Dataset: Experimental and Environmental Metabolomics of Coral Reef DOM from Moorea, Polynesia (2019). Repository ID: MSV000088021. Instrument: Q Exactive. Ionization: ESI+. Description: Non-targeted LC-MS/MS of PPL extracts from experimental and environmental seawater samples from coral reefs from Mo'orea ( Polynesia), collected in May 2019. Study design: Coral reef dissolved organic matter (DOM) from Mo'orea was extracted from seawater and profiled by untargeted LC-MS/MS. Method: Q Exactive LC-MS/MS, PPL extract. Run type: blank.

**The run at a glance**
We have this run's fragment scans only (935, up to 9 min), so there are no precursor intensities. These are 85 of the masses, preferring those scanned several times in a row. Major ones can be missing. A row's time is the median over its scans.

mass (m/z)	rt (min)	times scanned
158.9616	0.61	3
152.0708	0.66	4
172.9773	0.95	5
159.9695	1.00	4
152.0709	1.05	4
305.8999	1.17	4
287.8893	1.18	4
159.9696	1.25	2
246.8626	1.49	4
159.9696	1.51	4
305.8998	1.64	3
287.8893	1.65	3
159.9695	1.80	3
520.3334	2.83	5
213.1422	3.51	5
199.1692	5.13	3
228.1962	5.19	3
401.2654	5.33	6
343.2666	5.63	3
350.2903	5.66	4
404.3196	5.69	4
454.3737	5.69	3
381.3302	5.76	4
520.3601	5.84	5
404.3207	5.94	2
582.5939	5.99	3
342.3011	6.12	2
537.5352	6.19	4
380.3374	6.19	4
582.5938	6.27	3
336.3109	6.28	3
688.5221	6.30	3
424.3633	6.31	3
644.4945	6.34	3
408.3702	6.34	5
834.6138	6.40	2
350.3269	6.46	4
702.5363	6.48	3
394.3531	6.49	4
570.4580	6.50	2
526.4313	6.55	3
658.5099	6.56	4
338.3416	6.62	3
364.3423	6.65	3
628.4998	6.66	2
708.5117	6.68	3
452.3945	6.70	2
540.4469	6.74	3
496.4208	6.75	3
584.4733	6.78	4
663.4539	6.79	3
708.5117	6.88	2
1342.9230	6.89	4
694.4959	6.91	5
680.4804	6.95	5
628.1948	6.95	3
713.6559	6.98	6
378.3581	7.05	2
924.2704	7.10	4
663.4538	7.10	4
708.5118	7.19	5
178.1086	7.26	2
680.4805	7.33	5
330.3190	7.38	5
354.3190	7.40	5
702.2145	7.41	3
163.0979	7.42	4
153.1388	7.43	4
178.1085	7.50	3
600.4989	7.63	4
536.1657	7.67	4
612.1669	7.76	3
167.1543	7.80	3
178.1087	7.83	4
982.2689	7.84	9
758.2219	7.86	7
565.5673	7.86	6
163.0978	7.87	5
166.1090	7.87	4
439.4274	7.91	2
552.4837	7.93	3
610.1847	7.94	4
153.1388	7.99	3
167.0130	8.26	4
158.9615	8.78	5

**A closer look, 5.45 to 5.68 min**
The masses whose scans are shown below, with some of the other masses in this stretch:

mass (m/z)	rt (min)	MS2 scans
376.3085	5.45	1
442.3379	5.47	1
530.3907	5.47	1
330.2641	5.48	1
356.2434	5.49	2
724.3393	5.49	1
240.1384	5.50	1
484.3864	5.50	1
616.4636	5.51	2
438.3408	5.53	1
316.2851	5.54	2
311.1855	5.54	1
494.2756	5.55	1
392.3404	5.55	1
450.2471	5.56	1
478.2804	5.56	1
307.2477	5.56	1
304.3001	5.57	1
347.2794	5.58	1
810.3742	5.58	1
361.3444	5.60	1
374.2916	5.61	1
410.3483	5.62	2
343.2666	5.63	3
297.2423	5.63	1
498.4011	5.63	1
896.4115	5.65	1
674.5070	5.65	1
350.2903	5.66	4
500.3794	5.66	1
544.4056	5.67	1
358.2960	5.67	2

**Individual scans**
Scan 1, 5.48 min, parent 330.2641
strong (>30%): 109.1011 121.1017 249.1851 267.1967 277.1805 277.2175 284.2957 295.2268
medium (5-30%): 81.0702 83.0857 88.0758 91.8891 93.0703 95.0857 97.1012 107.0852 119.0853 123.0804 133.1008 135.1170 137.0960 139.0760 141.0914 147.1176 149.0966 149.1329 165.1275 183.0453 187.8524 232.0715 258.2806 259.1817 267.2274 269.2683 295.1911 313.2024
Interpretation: The ion is C18H36NO4+.
Peak assignments: 81.0702 C6H9+ | 83.0857 C6H11+ | 93.0703 C7H9+ | 95.0857 C7H11+ | 97.1012 C7H13+ | 107.0852 C8H11+ | 109.1011 C8H13+ | 119.0853 C9H11+ | 121.1017 C9H13+ | 123.0804 C8H11O+ | 135.1170 C10H15+ | 137.0960 C9H13O+ | 139.0760 C8H11O2+ | 141.0914 C8H13O2+ | 147.1176 C11H15+ | 149.0966 C10H13O+ | 149.1329 C11H17+ | 165.1275 C11H17O+ | 249.1851 C16H25O2+ | 258.2806 C16H36NO+ | 267.1967 C16H27O3+ | 277.2175 C18H29O2+ | 295.2268 C18H31O3+

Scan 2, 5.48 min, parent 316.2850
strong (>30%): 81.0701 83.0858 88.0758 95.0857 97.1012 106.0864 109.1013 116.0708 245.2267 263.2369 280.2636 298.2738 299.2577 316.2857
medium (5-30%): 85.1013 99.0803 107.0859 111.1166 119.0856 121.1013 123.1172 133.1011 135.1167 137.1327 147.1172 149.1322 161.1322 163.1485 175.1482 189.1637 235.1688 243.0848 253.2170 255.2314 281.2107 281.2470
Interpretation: The ion is C18H38NO3+.
Peak assignments: 81.0701 C6H9+ | 83.0858 C6H11+ | 85.1013 C6H13+ | 95.0857 C7H11+ | 97.1012 C7H13+ | 99.0803 C6H11O+ | 107.0859 C8H11+ | 109.1013 C8H13+ | 111.1166 C8H15+ | 119.0856 C9H11+ | 121.1013 C9H13+ | 123.1172 C9H15+ | 135.1167 C10H15+ | 137.1327 C10H17+ | 147.1172 C11H15+ | 149.1322 C11H17+ | 161.1322 C12H17+ | 163.1485 C12H19+ | 245.2267 C18H29+ | 253.2170 C16H29O2+ | 255.2314 C16H31O2+ | 263.2369 C18H31O+ | 280.2636 C18H34NO+ | 281.2470 C18H33O2+ | 298.2738 C18H36NO2+ | 299.2577 C18H35O3+ | 316.2857 C18H38NO3+ (precursor)

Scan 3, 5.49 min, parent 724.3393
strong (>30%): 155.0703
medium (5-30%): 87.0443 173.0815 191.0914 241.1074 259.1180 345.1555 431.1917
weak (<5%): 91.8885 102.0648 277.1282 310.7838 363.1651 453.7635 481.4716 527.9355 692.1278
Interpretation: Ion C32H54NO17+, likely [M+NH4]+ of C32H50O17; structure open. Likely class: Carboxylic acids and derivatives.
Candidates for C32H50O17 [M+NH4]+, with the chance of each: CC(O)CC(=O)OC(C)CC(=O)OC(C)CC(=O)OC(C)CC(=O)OC(C)CC(=O)OC(C)CC(=O)OC(C)CC(=O)OC(C)CC(=O)O (in silico) (24%) | other (76%)
Peak assignments: 87.0443 C4H7O2+ | 155.0703 C8H11O3+ | 173.0815 C8H13O4+ | 191.0914 C8H15O5+ | 241.1074 C12H17O5+ | 259.1180 C12H19O6+ | 345.1555 C16H25O8+ | 363.1651 C16H27O9+ | 431.1917 C20H31O10+

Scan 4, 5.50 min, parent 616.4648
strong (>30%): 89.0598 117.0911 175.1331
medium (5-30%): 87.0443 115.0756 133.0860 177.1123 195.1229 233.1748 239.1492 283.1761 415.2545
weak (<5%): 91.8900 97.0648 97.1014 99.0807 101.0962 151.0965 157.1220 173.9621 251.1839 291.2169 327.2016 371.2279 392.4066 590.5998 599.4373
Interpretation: [M+NH4]+ of C30H62O11; probably PPG (10), CC(O)COC(C)COC(C)COC(C)COC(C)COC(C)COC(C)COC(C)COC(C)COC(C)CO or a near isomer. Likely class: Organooxygen compounds.
Candidates for C30H62O11 [M+NH4]+, with the chance of each: PPG (10), CC(O)COC(C)COC(C)COC(C)COC(C)COC(C)COC(C)COC(C)COC(C)COC(C)CO (47%) | CC(O)COC(C)COC(C)COC(C)COC(C)COCC(C)OCC(C)OCC(C)OCC(C)OCC(C)O (5%) | other (48%)
Peak assignments: 87.0443 C4H7O2+ | 89.0598 C4H9O2+ | 101.0962 C6H13O+ | 115.0756 C6H11O2+ | 117.0911 C6H13O2+ | 175.1331 C9H19O3+ | 177.1123 C8H17O4+ | 195.1229 C8H19O5+ | 233.1748 C12H25O4+ | 239.1492 C10H23O6+ | 283.1761 C12H27O7+ | 291.2169 C15H31O5+ | 327.2016 C14H31O8+ | 415.2545 C18H39O10+

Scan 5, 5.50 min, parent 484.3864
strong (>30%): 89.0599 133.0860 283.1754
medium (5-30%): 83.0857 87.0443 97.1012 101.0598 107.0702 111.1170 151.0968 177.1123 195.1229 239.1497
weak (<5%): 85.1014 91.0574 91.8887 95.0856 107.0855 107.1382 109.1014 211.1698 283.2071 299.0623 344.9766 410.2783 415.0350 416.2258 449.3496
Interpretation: Ion C24H54NO8+, likely [M+NH4]+ of C24H50O8; structure open.
Candidates for C24H50O8 [M+NH4]+, with the chance of each: OCCCCCCCCCCCCOCCOCCOCCOCCOCCOCCO (26%) | CCCCCCCCCCC(O)COCCOCCOCCOCCOCCOCCO (6%) | other (68%)
Peak assignments: 83.0857 C6H11+ | 87.0443 C4H7O2+ | 89.0599 C4H9O2+ | 97.1012 C7H13+ | 101.0598 C5H9O2+ | 107.0702 C4H11O3+ | 111.1170 C8H15+ | 151.0968 C6H15O4+ | 177.1123 C8H17O4+ | 195.1229 C8H19O5+ | 239.1497 C10H23O6+ | 283.1754 C12H27O7+

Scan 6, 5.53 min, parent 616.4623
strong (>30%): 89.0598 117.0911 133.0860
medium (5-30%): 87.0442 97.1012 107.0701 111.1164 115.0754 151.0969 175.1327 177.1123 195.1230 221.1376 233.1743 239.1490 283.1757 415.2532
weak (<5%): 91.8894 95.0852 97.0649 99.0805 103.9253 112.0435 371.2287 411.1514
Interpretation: Ion C30H66NO11+, likely [M+NH4]+ of C30H62O11; structure open.
Candidates for C30H62O11 [M+NH4]+, with the chance of each: CCCCCCCCCCC(O)COCCOCCOCCOCCOCCOCCOCCOCCOCCO (9%) | CCCCCCCCOCC(C)OCC(C)OCCOCCOCCOCCOCCOCCOCCOCCO (in silico) (9%) | other (82%)
Peak assignments: 87.0442 C4H7O2+ | 89.0598 C4H9O2+ | 97.1012 C7H13+ | 107.0701 C4H11O3+ | 111.1164 C8H15+ | 115.0754 C6H11O2+ | 117.0911 C6H13O2+ | 151.0969 C6H15O4+ | 175.1327 C9H19O3+ | 177.1123 C8H17O4+ | 195.1230 C8H19O5+ | 221.1376 C10H21O5+ | 233.1743 C12H25O4+ | 239.1490 C10H23O6+ | 283.1757 C12H27O7+ | 371.2287 C16H35O9+ | 415.2532 C18H39O10+

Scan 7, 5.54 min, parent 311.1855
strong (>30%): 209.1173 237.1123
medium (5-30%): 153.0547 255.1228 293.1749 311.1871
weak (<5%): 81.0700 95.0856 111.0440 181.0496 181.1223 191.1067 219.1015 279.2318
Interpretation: Tentative composition C17H27O5+.
Peak assignments: 153.0547 C8H9O3+ | 181.0496 C9H9O4+ | 191.1067 C12H15O2+ | 209.1173 C12H17O3+ | 237.1123 C13H17O4+ | 255.1228 C13H19O5+ | 293.1749 C17H25O4+ | 311.1871 C17H27O5+ (precursor)

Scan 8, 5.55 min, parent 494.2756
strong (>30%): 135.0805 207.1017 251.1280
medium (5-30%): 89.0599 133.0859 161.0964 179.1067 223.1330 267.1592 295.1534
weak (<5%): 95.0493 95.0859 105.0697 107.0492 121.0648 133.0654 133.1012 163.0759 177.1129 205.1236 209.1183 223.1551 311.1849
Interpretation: Tentative composition C26H40NO8+.
Peak assignments: 89.0599 C4H9O2+ | 135.0805 C9H11O+ | 161.0964 C11H13O+ | 179.1067 C11H15O2+ | 207.1017 C12H15O3+ | 223.1330 C13H19O3+ | 251.1280 C14H19O4+ | 267.1592 C15H23O4+ | 295.1534 C16H23O5+ | 311.1849 C17H27O5+

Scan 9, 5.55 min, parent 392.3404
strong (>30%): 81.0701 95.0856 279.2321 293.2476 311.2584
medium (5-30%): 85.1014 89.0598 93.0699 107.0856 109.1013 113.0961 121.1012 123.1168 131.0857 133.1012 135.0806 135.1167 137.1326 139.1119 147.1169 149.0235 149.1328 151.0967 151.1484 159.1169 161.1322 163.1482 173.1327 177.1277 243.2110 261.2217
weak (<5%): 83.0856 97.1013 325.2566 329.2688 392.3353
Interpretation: Low-mass fragments fit 173.1327 C13H17+, 163.1482 C12H19+, 161.1322 C12H17+, 159.1169 C12H15+, 151.1484 C11H19+, 151.0967 C6H15O4+, 149.1328 C11H17+, 147.1169 C11H15+, 139.1119 C9H15O+, 137.1326 C10H17+, 135.1167 C10H15+, 135.0806 C9H11O+, 131.0857 C10H11+, 123.1168 C9H15+, 121.1012 C9H13+, 113.0961 C7H13O+, 109.1013 C8H13+, 107.0856 C8H11+, 95.0856 C7H11+, 93.0699 C7H9+, 89.0598 C4H9O2+, 85.1014 C6H13+, 81.0701 C6H9+.

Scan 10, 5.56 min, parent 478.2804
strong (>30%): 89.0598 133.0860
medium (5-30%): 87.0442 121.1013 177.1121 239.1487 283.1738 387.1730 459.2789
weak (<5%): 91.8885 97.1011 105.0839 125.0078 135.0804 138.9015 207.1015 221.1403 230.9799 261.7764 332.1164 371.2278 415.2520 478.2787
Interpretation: Low-mass fragments fit 121.1013 C9H13+, 89.0598 C4H9O2+, 87.0442 C4H7O2+.

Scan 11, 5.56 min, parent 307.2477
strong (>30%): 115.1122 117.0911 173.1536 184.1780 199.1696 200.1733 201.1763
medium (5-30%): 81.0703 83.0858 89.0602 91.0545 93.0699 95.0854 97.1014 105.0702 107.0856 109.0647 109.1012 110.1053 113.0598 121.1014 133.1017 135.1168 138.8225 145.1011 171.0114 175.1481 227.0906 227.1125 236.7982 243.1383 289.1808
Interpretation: Tentative composition C16H35O5+.
Candidates for C16H34O5 [M+H]+, with the chance of each: 2-[2-[2-(2-butoxypropoxy)propoxy]propoxy]propan-1-ol, CCCCOC(C)COC(C)COC(C)COC(C)CO (14%) | CCCCCCCCOCCOCCOCCOCCO (4%) | CCCCOCC(C)OCC(C)OCC(C)OCC(C)O (3%) | other (79%)
Peak assignments: 81.0703 C6H9+ | 83.0858 C6H11+ | 89.0602 C4H9O2+ | 91.0545 C7H7+ | 93.0699 C7H9+ | 95.0854 C7H11+ | 97.1014 C7H13+ | 105.0702 C8H9+ | 107.0856 C8H11+ | 109.0647 C7H9O+ | 109.1012 C8H13+ | 113.0598 C6H9O2+ | 115.1122 C7H15O+ | 117.0911 C6H13O2+ | 121.1014 C9H13+ | 135.1168 C10H15+ | 145.1011 C11H13+ | 173.1536 C10H21O2+ | 175.1481 C13H19+

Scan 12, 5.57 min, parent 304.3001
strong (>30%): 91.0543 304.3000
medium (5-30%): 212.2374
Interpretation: Benzododecinium, CCCCCCCCCCCC[N+](C)(C)Cc1ccccc1 or a close isomer (C21H38N, [M]+). Likely class: Benzene and substituted derivatives.
Peak assignments: 91.0543 C7H7+ | 212.2374 C14H30N+ | 304.3000 C21H38N+ (precursor)

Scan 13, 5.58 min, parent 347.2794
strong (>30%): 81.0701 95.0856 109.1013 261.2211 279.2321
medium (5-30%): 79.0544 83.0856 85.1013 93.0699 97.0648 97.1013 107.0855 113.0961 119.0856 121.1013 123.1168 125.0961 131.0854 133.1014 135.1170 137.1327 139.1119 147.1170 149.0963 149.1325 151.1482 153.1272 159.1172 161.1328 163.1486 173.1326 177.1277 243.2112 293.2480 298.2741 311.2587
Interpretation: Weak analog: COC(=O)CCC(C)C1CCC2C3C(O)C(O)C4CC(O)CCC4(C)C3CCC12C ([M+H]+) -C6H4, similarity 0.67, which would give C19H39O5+. Tentative formulas, best first: C19H39O5+, score 0.88. The first would be C19H38O5 as [M+H]+. If C19H39O5+: fragments: 311.2587 C19H35O3+, 293.2480 C19H33O2+, 279.2321 C18H31O2+, 261.2211 C18H29O+, 243.2112 C18H27+, 177.1277 C12H17O+, 173.1326 C13H17+, 163.1486 C12H19+, 161.1328 C12H17+, 159.1172 C12H15+, 153.1272 C10H17O+, 151.1482 C11H19+, 149.1325 C11H17+, 149.0963 C10H13O+, 147.1170 C11H15+, 139.1119 C9H15O+, 137.1327 C10H17+, 135.1170 C10H15+, 131.0854 C10H11+, 125.0961 C8H13O+, 123.1168 C9H15+, 121.1013 C9H13+, 119.0856 C9H11+, 113.0961 C7H13O+, 109.1013 C8H13+, 107.0855 C8H11+, 97.1013 C7H13+, 97.0648 C6H9O+, 95.0856 C7H11+, 93.0699 C7H9+, 85.1013 C6H13+, 83.0856 C6H11+, 81.0701 C6H9+, 79.0544 C6H7+. Mass differences fit 2 H2O to 311.2587, 3 H2O to 293.2480.

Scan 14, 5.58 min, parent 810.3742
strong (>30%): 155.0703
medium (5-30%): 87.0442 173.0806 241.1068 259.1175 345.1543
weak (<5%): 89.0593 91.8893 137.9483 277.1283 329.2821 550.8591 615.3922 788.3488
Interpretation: [M+NH4]+ of C36H56O19, probably CC(O)CC(=O)OC(C)CC(=O)OC(C)CC(=O)OC(C)CC(=O)OC(C)CC(=O)OC(C)CC(=O)OC(C)CC(=O)OC(C)CC(=O)OC(C)CC(=O)O.
Candidates for C36H56O19 [M+NH4]+, with the chance of each: CC(O)CC(=O)OC(C)CC(=O)OC(C)CC(=O)OC(C)CC(=O)OC(C)CC(=O)OC(C)CC(=O)OC(C)CC(=O)OC(C)CC(=O)OC(C)CC(=O)O (74%) | other (26%)
Peak assignments: 87.0442 C4H7O2+ | 155.0703 C8H11O3+ | 173.0806 C8H13O4+ | 241.1068 C12H17O5+ | 259.1175 C12H19O6+ | 345.1543 C16H25O8+

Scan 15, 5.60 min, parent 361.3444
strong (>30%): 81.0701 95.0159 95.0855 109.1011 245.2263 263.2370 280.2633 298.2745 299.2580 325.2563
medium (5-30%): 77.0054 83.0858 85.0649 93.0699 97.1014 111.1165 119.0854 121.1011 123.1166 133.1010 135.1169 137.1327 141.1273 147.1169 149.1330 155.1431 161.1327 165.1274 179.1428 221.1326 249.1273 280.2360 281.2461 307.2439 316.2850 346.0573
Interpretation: Low-mass fragments fit 161.1327 C12H17+, 155.1431 C10H19O+, 149.1330 C11H17+, 147.1169 C11H15+, 141.1273 C9H17O+, 137.1327 C10H17+, 135.1169 C10H15+, 123.1166 C9H15+, 121.1011 C9H13+, 119.0854 C9H11+, 111.1165 C8H15+, 109.1011 C8H13+, 97.1014 C7H13+, 95.0855 C7H11+, 93.0699 C7H9+, 85.0649 C5H9O+, 83.0858 C6H11+, 81.0701 C6H9+.

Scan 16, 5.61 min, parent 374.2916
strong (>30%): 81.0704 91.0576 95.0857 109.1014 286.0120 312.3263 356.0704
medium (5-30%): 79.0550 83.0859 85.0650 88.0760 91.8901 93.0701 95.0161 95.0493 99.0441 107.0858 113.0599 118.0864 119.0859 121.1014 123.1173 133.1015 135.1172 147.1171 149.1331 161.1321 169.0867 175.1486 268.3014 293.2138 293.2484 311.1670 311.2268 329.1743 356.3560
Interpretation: Low-mass fragments fit 169.0867 C9H13O3+, 161.1321 C12H17+, 149.1331 C11H17+, 147.1171 C11H15+, 135.1172 C10H15+, 123.1173 C9H15+, 121.1014 C9H13+, 119.0859 C9H11+, 118.0864 C5H12NO2+, 113.0599 C6H9O2+, 109.1014 C8H13+, 107.0858 C8H11+, 99.0441 C5H7O2+, 95.0857 C7H11+, 95.0493 C6H7O+, 93.0701 C7H9+, 88.0760 C4H10NO+, 85.0650 C5H9O+, 83.0859 C6H11+, 81.0704 C6H9+, 79.0550 C6H7+.

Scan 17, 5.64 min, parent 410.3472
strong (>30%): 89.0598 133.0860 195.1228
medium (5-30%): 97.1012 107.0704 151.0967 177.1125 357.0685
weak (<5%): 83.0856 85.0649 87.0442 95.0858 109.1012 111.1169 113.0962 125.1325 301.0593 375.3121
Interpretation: Ion C21H48NO6+, likely [M+NH4]+ of C21H44O6; structure open.
Peak assignments: 83.0856 C6H11+ | 97.1012 C7H13+ | 107.0704 C4H11O3+ | 111.1169 C8H15+ | 151.0967 C6H15O4+ | 195.1228 C8H19O5+

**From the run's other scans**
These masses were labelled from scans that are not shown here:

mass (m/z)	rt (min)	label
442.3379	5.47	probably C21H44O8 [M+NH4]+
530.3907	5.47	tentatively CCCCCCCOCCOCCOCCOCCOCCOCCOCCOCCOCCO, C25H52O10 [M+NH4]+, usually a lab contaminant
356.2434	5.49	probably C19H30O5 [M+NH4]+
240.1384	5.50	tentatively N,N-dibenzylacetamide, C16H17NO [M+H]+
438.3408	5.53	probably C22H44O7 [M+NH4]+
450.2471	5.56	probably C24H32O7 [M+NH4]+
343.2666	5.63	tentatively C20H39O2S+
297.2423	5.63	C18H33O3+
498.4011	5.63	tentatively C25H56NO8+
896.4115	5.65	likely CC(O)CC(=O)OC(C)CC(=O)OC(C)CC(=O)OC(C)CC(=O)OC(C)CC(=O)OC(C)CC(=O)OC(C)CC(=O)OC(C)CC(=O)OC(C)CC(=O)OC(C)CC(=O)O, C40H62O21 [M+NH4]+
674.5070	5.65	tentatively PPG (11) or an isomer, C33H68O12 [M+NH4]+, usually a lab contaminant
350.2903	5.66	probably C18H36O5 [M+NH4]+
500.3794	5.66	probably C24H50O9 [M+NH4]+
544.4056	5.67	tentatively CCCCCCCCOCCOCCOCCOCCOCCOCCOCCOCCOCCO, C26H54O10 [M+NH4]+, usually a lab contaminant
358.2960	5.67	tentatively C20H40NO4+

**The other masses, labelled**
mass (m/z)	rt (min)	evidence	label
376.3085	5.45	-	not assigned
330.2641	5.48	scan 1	C18H36NO4+
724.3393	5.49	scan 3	probably C32H50O17 [M+NH4]+
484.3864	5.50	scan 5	probably C24H50O8 [M+NH4]+
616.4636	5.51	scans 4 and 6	likely PPG (10) or an isomer, C30H62O11 [M+NH4]+, usually a lab contaminant
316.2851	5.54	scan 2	C18H38NO3+
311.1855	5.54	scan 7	tentatively C17H27O5+
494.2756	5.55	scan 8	tentatively C26H40NO8+
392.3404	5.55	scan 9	not assigned
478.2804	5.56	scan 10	not assigned
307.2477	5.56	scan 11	tentatively C16H35O5+
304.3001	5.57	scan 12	Benzododecinium or an isomer, C21H38N [M]+, usually a lab contaminant
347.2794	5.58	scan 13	not assigned
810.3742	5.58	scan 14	likely CC(O)CC(=O)OC(C)CC(=O)OC(C)CC(=O)OC(C)CC(=O)OC(C)CC(=O)OC(C)CC(=O)OC(C)CC(=O)OC(C)CC(=O)OC(C)CC(=O)O, C36H56O19 [M+NH4]+, usually a lab contaminant
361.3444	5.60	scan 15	not assigned
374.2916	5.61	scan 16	not assigned
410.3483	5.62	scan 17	probably C21H44O6 [M+NH4]+